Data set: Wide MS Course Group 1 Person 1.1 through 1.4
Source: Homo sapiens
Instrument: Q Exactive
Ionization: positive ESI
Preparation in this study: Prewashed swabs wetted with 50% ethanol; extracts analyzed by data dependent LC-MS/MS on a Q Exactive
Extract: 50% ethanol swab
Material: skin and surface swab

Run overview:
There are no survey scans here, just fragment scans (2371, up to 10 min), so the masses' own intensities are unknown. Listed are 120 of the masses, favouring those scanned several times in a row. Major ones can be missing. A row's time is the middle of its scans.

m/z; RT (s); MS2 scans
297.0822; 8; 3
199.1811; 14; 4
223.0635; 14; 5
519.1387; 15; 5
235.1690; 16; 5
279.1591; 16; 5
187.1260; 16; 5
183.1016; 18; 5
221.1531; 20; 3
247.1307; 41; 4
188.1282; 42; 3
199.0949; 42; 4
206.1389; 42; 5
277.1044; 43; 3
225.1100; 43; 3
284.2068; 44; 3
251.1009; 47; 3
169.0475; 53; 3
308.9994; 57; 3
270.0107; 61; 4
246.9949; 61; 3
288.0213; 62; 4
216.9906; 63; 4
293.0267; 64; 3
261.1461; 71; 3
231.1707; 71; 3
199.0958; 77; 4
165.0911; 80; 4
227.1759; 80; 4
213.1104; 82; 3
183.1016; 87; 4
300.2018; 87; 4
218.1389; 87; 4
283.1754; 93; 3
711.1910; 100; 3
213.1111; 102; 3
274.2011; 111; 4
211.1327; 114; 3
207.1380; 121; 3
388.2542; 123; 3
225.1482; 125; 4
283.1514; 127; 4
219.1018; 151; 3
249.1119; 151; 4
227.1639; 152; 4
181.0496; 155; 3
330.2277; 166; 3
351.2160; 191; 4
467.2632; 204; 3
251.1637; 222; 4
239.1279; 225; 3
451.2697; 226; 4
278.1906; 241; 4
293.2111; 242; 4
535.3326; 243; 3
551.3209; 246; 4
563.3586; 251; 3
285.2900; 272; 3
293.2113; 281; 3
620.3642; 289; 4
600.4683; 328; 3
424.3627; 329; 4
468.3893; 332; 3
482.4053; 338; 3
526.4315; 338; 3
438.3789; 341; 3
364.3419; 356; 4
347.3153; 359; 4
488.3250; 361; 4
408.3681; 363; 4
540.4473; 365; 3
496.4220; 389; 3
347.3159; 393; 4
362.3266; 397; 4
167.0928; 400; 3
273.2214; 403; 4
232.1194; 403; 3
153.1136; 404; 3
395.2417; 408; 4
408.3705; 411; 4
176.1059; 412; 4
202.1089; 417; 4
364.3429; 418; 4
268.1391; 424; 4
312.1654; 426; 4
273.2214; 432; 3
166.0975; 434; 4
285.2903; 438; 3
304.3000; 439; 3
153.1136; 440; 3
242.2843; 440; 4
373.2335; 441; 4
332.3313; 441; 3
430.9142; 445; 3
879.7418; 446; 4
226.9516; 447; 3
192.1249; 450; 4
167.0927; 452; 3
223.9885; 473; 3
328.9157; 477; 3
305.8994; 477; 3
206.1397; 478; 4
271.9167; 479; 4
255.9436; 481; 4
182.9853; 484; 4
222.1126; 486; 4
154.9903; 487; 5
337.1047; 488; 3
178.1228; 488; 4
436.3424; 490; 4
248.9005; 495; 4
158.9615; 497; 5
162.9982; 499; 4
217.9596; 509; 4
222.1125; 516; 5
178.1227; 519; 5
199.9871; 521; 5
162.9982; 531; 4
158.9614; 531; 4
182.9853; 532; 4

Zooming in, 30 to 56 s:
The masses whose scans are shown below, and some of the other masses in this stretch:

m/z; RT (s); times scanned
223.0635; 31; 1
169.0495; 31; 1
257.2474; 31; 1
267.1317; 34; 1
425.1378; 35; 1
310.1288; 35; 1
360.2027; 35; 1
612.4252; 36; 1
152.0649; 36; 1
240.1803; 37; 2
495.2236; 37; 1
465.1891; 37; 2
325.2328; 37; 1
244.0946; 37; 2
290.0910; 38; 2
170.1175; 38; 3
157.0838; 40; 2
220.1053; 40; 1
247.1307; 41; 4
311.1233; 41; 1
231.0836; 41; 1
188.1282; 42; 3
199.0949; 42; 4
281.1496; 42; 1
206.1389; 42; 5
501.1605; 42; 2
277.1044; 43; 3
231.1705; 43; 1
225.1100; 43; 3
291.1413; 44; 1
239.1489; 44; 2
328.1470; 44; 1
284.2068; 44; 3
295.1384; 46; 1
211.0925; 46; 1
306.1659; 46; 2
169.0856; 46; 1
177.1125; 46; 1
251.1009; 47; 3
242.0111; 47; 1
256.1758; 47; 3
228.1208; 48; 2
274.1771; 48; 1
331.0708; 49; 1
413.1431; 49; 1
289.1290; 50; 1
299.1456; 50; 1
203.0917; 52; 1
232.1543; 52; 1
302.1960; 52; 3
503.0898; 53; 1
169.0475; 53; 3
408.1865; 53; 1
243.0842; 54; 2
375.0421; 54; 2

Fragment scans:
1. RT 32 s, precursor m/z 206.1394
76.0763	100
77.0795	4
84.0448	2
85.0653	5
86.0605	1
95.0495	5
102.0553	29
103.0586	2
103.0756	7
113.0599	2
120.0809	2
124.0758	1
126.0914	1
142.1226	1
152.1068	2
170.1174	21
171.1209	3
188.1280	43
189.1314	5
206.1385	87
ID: Dexpanthenol, C9H19NO4, [M+H]+, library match (level 2). SMILES CC(C)(CO)C(O)C(=O)NCCCO.
Peaks:
76.0763 C3H10NO+
84.0448 C4H6NO+
85.0653 C5H9O+
86.0605 C4H8NO+
95.0495 C6H7O+
102.0553 C4H8NO2+ from *C(=O)NCCCO
103.0756 C5H11O2+ from *C(O)C(C)(C)CO
113.0599 C6H9O2+
124.0758 C7H10NO+
142.1226 C8H16NO+
152.1068 C9H14NO+
170.1174 C9H16NO2+
188.1280 C9H18NO3+
206.1385 precursor

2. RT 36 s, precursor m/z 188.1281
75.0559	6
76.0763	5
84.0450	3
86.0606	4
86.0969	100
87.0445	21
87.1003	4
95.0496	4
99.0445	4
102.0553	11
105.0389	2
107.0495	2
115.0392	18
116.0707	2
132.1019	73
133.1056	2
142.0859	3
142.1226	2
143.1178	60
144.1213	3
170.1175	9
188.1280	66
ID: C9H18NO3+; most likely C9H17NO3 as [M+H]+. No structure assigned. (p = 0.95).
Peaks:
76.0763 C3H10NO+
86.0969 C5H12N+
87.0445 C4H7O2+
102.0553 C4H8NO2+
115.0392 C5H7O3+
132.1019 C6H14NO2+
170.1175 C9H16NO2+
188.1280 precursor

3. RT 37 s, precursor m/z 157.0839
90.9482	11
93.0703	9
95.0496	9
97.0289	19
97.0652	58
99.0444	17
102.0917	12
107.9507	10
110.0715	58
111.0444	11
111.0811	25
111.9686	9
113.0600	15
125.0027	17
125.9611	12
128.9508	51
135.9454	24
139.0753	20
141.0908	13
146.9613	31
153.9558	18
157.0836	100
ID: Tentative composition C6H14NaO3+. This spectrum alone may not be enough to confirm it.

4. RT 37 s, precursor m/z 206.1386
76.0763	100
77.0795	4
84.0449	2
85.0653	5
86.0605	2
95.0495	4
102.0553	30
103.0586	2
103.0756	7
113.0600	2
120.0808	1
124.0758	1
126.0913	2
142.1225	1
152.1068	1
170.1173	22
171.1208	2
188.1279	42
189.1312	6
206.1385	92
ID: Putatively Dexpanthenol (C9H19NO4, [M+H]+): CC(C)(CO)C(O)C(=O)NCCCO.
Peaks:
76.0763 C3H10NO+
84.0449 C4H6NO+
85.0653 C5H9O+
86.0605 C4H8NO+
95.0495 C6H7O+
102.0553 C4H8NO2+ from *C(=O)NCCCO
103.0756 C5H11O2+ from *C(O)C(C)(C)CO
113.0600 C6H9O2+
124.0758 C7H10NO+
142.1225 C8H16NO+
152.1068 C9H14NO+
170.1173 C9H16NO2+
188.1279 C9H18NO3+
206.1385 precursor

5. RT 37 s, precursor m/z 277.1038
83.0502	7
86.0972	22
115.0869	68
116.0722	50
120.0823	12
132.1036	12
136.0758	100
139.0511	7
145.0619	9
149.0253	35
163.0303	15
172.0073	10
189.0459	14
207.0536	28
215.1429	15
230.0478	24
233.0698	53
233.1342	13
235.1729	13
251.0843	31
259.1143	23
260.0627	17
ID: By mass alone: 115.0869 C5H11N2O+. No formula scored well. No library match.

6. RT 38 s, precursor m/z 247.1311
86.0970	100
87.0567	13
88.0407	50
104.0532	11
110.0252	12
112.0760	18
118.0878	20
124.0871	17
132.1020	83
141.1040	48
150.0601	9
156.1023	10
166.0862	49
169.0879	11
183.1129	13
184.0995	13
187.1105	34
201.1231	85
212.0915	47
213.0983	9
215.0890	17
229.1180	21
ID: Mass differences fit C2H4O2 to 187.1105, C5H7NO3 to 118.0878. By mass alone: 156.1023 C8H14NO2+, 124.0871 C6H10N3+, 112.0760 C6H10NO+, 86.0970 C5H12N+. No formula scored well. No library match.

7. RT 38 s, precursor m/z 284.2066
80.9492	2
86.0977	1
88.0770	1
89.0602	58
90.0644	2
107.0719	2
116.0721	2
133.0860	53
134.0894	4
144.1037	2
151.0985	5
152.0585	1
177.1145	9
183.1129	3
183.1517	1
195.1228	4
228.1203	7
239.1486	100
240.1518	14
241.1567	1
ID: Tentatively 3,6,9,12,15-Pentaoxaheptadecan-1-ol, CCOCCOCCOCCOCCOCCO (C12H26O6, [M+NH4]+). (p = 0.54).
Structure candidates for C12H26O6 [M+NH4]+, most likely first:
0.54 3,6,9,12,15-Pentaoxaheptadecan-1-ol, CCOCCOCCOCCOCCOCCO
0.46 something else
Peaks:
89.0602 C4H9O2+
133.0860 C6H13O3+
195.1228 C8H19O5+
239.1486 C10H23O6+

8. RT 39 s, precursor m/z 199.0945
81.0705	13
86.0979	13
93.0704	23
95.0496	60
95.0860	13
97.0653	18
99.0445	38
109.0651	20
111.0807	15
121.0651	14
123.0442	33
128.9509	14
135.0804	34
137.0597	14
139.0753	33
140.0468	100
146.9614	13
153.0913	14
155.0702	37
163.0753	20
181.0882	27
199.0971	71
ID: By mass alone: 155.0702 C8H11O3+, 135.0804 C9H11O+, 123.0442 C7H7O2+. No formula scored well. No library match.

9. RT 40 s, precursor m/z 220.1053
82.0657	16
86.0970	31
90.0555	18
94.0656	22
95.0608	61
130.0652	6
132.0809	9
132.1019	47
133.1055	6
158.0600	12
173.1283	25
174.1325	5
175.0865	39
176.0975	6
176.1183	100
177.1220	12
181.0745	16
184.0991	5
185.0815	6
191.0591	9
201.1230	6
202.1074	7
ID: By mass alone: 95.0608 C5H7N2+, 94.0656 C6H8N+, 90.0555 C3H8NO2+, 86.0970 C5H12N+, 82.0657 C5H8N+. No formula scored well. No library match.

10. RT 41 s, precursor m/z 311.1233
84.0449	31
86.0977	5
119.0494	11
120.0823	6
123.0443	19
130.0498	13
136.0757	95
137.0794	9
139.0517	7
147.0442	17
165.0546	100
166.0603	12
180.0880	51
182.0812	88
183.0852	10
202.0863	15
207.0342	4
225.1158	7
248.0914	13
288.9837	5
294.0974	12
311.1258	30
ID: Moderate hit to Glutamyltyrosine, NC(CCC(O)=NC(Cc1ccc(O)cc1)C(=O)O)C(=O)O; C14H18N2O6 as [M+H]+. The formula is firmer than the structure.
Peaks:
84.0449 C4H6NO+
119.0494 C8H7O+
123.0443 C7H7O2+
130.0498 C5H8NO3+
136.0757 C8H10NO+
147.0442 C9H7O2+
165.0546 C9H9O3+
182.0812 C9H12NO3+
202.0863 C12H12NO2+
248.0914 C13H14NO4+
294.0974 C14H16NO6+
311.1258 precursor

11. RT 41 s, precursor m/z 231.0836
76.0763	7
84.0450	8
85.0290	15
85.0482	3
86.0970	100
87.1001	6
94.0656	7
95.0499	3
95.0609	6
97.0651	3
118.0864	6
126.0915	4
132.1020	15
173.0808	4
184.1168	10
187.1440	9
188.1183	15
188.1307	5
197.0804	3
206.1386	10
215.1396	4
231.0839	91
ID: No formula scored well. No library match.

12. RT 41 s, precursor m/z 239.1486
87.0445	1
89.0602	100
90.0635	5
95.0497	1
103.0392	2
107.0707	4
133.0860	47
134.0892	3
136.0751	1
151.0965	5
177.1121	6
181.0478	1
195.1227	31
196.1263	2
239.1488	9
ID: Composition C10H23O6+; not identified further. Possibly formed in the source. (p = 1.00).
Peaks:
89.0602 C4H9O2+
107.0707 C4H11O3+
133.0860 C6H13O3+
151.0965 C6H15O4+
177.1121 C8H17O4+
195.1227 C8H19O5+
239.1488 precursor

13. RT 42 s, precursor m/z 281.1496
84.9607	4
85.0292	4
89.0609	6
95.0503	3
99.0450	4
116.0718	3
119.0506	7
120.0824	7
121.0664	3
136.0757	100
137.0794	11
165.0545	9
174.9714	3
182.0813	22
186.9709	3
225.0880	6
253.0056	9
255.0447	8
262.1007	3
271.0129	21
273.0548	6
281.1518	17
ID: C14H21N2O4+; most likely C14H20N2O4 as [M+H]+. No structure assigned. (p = 0.96). Likely class: Carboxylic acids and derivatives.
Peaks:
99.0450 C5H7O2+
136.0757 C8H10NO+
165.0545 C9H9O3+
182.0813 C9H12NO3+
225.0880 C10H13N2O4+
281.1518 precursor

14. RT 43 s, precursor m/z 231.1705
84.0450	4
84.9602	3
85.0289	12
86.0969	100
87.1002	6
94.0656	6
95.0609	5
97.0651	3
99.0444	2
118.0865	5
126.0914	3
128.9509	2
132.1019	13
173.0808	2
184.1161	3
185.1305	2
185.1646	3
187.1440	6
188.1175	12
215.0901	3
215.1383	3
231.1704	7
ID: C11H23N2O3+; most likely C11H22N2O3 as [M+H]+. No structure assigned. (p = 0.98).
Peaks:
84.0450 C4H6NO+
85.0289 C4H5O2+
86.0969 C5H12N+
94.0656 C6H8N+
95.0609 C5H7N2+
118.0865 C5H12NO2+
132.1019 C6H14NO2+
187.1440 C9H19N2O2+
231.1704 precursor

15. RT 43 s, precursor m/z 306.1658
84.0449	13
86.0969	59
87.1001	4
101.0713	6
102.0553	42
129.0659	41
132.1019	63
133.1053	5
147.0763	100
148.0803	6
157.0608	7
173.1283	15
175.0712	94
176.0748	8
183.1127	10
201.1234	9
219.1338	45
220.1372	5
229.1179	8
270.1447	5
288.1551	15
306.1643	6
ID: C12H24N3O6+; most likely C12H23N3O6 as [M+H]+. No structure assigned. (p = 0.98).
Structure candidates for C12H23N3O6 [M+H]+, most likely first:
0.49 Ser-Ser-Leu, CC(C)CC(NC(=O)C(CO)NC(=O)C(N)CO)C(=O)O
0.10 Ser-Ser-Ile, CCC(C)C(NC(=O)C(CO)NC(=O)C(N)CO)C(=O)O
0.41 something else
Peaks:
84.0449 C4H6NO+
86.0969 C5H12N+
101.0713 C4H9N2O+
102.0553 C4H8NO2+
129.0659 C5H9N2O2+
132.1019 C6H14NO2+
147.0763 C5H11N2O3+
157.0608 C6H9N2O3+
173.1283 C8H17N2O2+
175.0712 C6H11N2O4+
183.1127 C9H15N2O2+
201.1234 C9H17N2O3+
219.1338 C9H19N2O4+
229.1179 C10H17N2O4+
270.1447 C12H20N3O4+
288.1551 C12H22N3O5+
306.1643 precursor

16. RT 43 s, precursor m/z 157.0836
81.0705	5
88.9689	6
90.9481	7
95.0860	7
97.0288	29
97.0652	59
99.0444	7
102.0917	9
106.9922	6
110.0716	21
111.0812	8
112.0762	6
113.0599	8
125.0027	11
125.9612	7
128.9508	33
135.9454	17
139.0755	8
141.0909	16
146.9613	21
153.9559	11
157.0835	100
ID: Tentative composition C6H14NaO3+. This spectrum alone may not be enough to confirm it.

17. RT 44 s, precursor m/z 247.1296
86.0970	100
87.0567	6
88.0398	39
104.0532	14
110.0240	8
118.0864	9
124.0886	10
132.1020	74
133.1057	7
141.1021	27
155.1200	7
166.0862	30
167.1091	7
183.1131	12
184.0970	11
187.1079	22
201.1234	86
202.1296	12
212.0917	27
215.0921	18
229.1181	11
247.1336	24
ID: C10H19N2O5+; most likely C10H18N2O5 as [M+H]+. No structure assigned. (p = 1.00). Likely class: Carboxylic acids and derivatives.
Peaks:
86.0970 C5H12N+
88.0398 C3H6NO2+
110.0240 C5H4NO2+
118.0864 C5H12NO2+
132.1020 C6H14NO2+
141.1021 C7H13N2O+
166.0862 C9H12NO2+
183.1131 C9H15N2O2+
184.0970 C9H14NO3+
187.1079 C8H15N2O3+
201.1234 C9H17N2O3+
212.0917 C10H14NO4+
229.1181 C10H17N2O4+

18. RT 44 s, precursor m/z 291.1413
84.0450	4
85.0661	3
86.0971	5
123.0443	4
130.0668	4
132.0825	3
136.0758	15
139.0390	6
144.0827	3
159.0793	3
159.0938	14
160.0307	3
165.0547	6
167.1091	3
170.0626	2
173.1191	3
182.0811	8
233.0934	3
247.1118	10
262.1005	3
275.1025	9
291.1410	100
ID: By mass alone: 136.0758 C8H10NO+, 123.0443 C7H7O2+, 86.0971 C5H12N+, 84.0450 C4H6NO+. No formula scored well. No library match.

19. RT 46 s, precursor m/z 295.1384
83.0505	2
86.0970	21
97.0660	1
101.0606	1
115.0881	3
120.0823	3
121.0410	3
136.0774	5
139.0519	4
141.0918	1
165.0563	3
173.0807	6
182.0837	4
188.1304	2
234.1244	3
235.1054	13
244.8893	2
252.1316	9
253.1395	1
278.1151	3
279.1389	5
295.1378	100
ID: Mass differences fit HNCO to 252.1316. By mass alone: 86.0970 C5H12N+. No formula scored well. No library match.

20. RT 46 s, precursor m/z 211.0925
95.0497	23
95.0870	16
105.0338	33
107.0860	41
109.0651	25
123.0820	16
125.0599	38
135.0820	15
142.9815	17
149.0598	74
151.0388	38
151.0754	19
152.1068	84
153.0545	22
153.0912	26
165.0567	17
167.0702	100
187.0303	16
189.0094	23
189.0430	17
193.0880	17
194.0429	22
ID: By mass alone: 95.0497 C6H7O+. No formula scored well. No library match.

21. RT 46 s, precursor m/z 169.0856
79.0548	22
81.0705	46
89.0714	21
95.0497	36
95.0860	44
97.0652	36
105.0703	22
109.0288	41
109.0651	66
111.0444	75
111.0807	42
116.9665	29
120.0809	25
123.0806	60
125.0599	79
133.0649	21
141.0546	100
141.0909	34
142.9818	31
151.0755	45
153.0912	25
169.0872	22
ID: Level 4: C9H13O3+.
Peaks:
79.0548 C6H7+
81.0705 C6H9+
95.0497 C6H7O+
95.0860 C7H11+
97.0652 C6H9O+
105.0703 C8H9+
109.0288 C6H5O2+
109.0651 C7H9O+
111.0444 C6H7O2+
111.0807 C7H11O+
123.0806 C8H11O+
125.0599 C7H9O2+
133.0649 C9H9O+
141.0546 C7H9O3+
141.0909 C8H13O2+
151.0755 C9H11O2+
169.0872 precursor

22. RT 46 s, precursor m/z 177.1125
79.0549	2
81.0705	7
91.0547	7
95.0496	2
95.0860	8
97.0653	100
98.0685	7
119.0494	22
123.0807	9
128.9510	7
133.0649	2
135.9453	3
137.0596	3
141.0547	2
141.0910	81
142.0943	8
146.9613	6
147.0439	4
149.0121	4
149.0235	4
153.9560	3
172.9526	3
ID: C8H17O4+; most likely C8H16O4 as [M+H]+. No structure assigned. (p = 0.97).
Structure candidates for C8H16O4 [M+H]+, most likely first:
0.18 CC(O)C1(O)CCC(O)OC1C (in silico)
0.04 2,3-Dihydropyrenophorolic acid, CC(O)CCC(O)CCC(=O)O
0.78 something else
Peaks:
81.0705 C6H9+
91.0547 C7H7+
95.0860 C7H11+
97.0653 C6H9O+
123.0807 C8H11O+
141.0910 C8H13O2+

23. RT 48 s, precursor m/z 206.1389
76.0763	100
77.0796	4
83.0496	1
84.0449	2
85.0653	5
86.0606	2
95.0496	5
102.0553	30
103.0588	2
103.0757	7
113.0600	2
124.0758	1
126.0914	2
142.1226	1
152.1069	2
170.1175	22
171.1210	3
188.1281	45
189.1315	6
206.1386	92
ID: Putatively Dexpanthenol (C9H19NO4, [M+H]+): CC(C)(CO)C(O)C(=O)NCCCO.
Peaks:
76.0763 C3H10NO+
84.0449 C4H6NO+
85.0653 C5H9O+
86.0606 C4H8NO+
95.0496 C6H7O+
102.0553 C4H8NO2+ from *C(=O)NCCCO
103.0757 C5H11O2+ from *C(O)C(C)(C)CO
113.0600 C6H9O2+
124.0758 C7H10NO+
142.1226 C8H16NO+
152.1069 C9H14NO+
170.1175 C9H16NO2+
188.1281 C9H18NO3+
206.1386 precursor

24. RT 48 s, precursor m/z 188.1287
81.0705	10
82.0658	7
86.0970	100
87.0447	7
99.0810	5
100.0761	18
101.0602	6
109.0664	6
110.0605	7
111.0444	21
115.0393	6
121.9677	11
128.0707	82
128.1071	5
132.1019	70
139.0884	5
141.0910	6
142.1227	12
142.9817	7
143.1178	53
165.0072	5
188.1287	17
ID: Composition C9H18NO3+; not identified further. (p = 1.00).
Peaks:
81.0705 C6H9+
82.0658 C5H8N+
86.0970 C5H12N+
87.0447 C4H7O2+
99.0810 C6H11O+
100.0761 C5H10NO+
101.0602 C5H9O2+
110.0605 C6H8NO+
111.0444 C6H7O2+
115.0393 C5H7O3+
128.0707 C6H10NO2+
128.1071 C7H14NO+
132.1019 C6H14NO2+
141.0910 C8H13O2+
142.1227 C8H16NO+
188.1287 precursor

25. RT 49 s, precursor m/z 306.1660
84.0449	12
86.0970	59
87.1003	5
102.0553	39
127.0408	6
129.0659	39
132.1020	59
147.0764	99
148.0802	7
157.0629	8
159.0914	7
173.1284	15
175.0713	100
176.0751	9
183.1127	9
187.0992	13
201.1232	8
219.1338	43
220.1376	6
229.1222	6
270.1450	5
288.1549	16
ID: C12H24N3O6+; most likely C12H23N3O6 as [M+H]+. No structure assigned. (p = 0.98). Likely class: Polypeptides.
Structure candidates for C12H23N3O6 [M+H]+, most likely first:
0.49 Ser-Ser-Leu, CC(C)CC(NC(=O)C(CO)NC(=O)C(N)CO)C(=O)O
0.10 Ser-Ser-Ile, CCC(C)C(NC(=O)C(CO)NC(=O)C(N)CO)C(=O)O
0.41 something else
Peaks:
84.0449 C4H6NO+
86.0970 C5H12N+
102.0553 C4H8NO2+
129.0659 C5H9N2O2+
132.1020 C6H14NO2+
147.0764 C5H11N2O3+
159.0914 C10H11N2+
173.1284 C8H17N2O2+
175.0713 C6H11N2O4+
183.1127 C9H15N2O2+
201.1232 C9H17N2O3+
219.1338 C9H19N2O4+
270.1450 C12H20N3O4+
288.1549 C12H22N3O5+

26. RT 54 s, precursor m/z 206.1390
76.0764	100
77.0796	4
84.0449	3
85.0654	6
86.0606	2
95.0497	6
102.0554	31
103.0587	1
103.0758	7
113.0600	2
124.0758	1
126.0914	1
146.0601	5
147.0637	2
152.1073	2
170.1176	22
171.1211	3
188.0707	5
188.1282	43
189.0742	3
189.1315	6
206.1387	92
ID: [M+H]+, C9H19NO4, OCCCNC(=O)C(O)C(C)(C)CO, Dexpanthenol [level 2].
Peaks:
76.0764 C3H10NO+
84.0449 C4H6NO+
85.0654 C5H9O+
86.0606 C4H8NO+
95.0497 C6H7O+
102.0554 C4H8NO2+ from *C(=O)NCCCO
103.0758 C5H11O2+ from *C(O)C(C)(C)CO
113.0600 C6H9O2+
124.0758 C7H10NO+
152.1073 C9H14NO+
170.1176 C9H16NO2+
188.1282 C9H18NO3+
206.1387 precursor

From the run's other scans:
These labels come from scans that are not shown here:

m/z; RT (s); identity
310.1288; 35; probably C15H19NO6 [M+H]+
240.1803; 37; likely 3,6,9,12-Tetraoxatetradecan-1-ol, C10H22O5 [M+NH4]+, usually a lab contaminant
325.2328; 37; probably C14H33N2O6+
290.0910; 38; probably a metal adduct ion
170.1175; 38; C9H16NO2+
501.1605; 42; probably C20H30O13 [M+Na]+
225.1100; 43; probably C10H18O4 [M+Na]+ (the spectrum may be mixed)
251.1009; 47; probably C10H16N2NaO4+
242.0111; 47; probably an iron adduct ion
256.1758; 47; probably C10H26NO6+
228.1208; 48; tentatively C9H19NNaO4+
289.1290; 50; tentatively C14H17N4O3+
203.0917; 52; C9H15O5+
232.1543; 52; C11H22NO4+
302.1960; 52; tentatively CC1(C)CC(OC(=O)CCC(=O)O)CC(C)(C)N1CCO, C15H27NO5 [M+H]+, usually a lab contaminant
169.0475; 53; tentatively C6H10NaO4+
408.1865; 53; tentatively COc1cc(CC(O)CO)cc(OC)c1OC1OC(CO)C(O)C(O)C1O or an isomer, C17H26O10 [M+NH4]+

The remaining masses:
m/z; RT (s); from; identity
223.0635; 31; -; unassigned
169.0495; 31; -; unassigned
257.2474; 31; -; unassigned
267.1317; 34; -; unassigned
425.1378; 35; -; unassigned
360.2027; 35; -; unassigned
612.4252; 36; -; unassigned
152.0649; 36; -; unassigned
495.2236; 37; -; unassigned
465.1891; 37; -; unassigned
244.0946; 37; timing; probably [M+K]+ of the molecule that gives 206.1389 (putatively Dexpanthenol)
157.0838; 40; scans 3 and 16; tentatively C6H14NaO3+
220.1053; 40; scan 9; unassigned
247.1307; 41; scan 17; probably C10H18N2O5 [M+H]+
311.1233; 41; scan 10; tentatively Glutamyltyrosine or an isomer, C14H18N2O6 [M+H]+
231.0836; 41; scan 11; unassigned
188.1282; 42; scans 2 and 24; probably C9H17NO3 [M+H]+
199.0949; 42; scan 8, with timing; probably [M+Na]+ of the molecule that gives 177.1125 (C8H16O4)
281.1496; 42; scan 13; probably C14H20N2O4 [M+H]+
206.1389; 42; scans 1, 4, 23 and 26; putatively Dexpanthenol, C9H19NO4 [M+H]+
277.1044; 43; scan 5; unassigned
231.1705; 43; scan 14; probably C11H22N2O3 [M+H]+
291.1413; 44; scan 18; unassigned
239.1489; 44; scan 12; C10H23O6+
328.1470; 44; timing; probably [M+Na]+ of the molecule that gives 306.1659 (C12H23N3O6)
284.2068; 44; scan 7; tentatively 3,6,9,12,15-Pentaoxaheptadecan-1-ol, C12H26O6 [M+NH4]+, usually a lab contaminant
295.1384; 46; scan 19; unassigned
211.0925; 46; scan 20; unassigned
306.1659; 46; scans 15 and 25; probably C12H23N3O6 [M+H]+
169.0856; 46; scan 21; C9H13O3+
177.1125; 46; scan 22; probably C8H16O4 [M+H]+
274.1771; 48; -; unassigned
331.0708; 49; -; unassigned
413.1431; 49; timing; probably [M+Na]+ of the molecule that gives 408.1865 (tentatively COc1cc(CC(O)CO)cc(OC)c1OC1OC(CO)C(O)C(O)C1O or an isomer)
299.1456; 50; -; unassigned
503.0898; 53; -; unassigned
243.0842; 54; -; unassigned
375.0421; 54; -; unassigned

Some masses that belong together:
- At 42 s, 2 masses probably come from one molecule, putatively Dexpanthenol (C9H19NO4): 206.1389 [M+H]+ and 244.0946 [M+K]+.
- At 46 s, 2 masses probably come from one molecule, C12H23N3O6: 306.1659 [M+H]+ and 328.1470 [M+Na]+.
- At 46 s, 2 masses probably come from one molecule, C8H16O4: 177.1125 [M+H]+ and 199.0949 [M+Na]+.
- At 53 s, 2 masses probably come from one molecule, tentatively COc1cc(CC(O)CO)cc(OC)c1OC1OC(CO)C(O)C(O)C1O or an isomer (C17H26O10): 408.1865 [M+NH4]+ and 413.1431 [M+Na]+.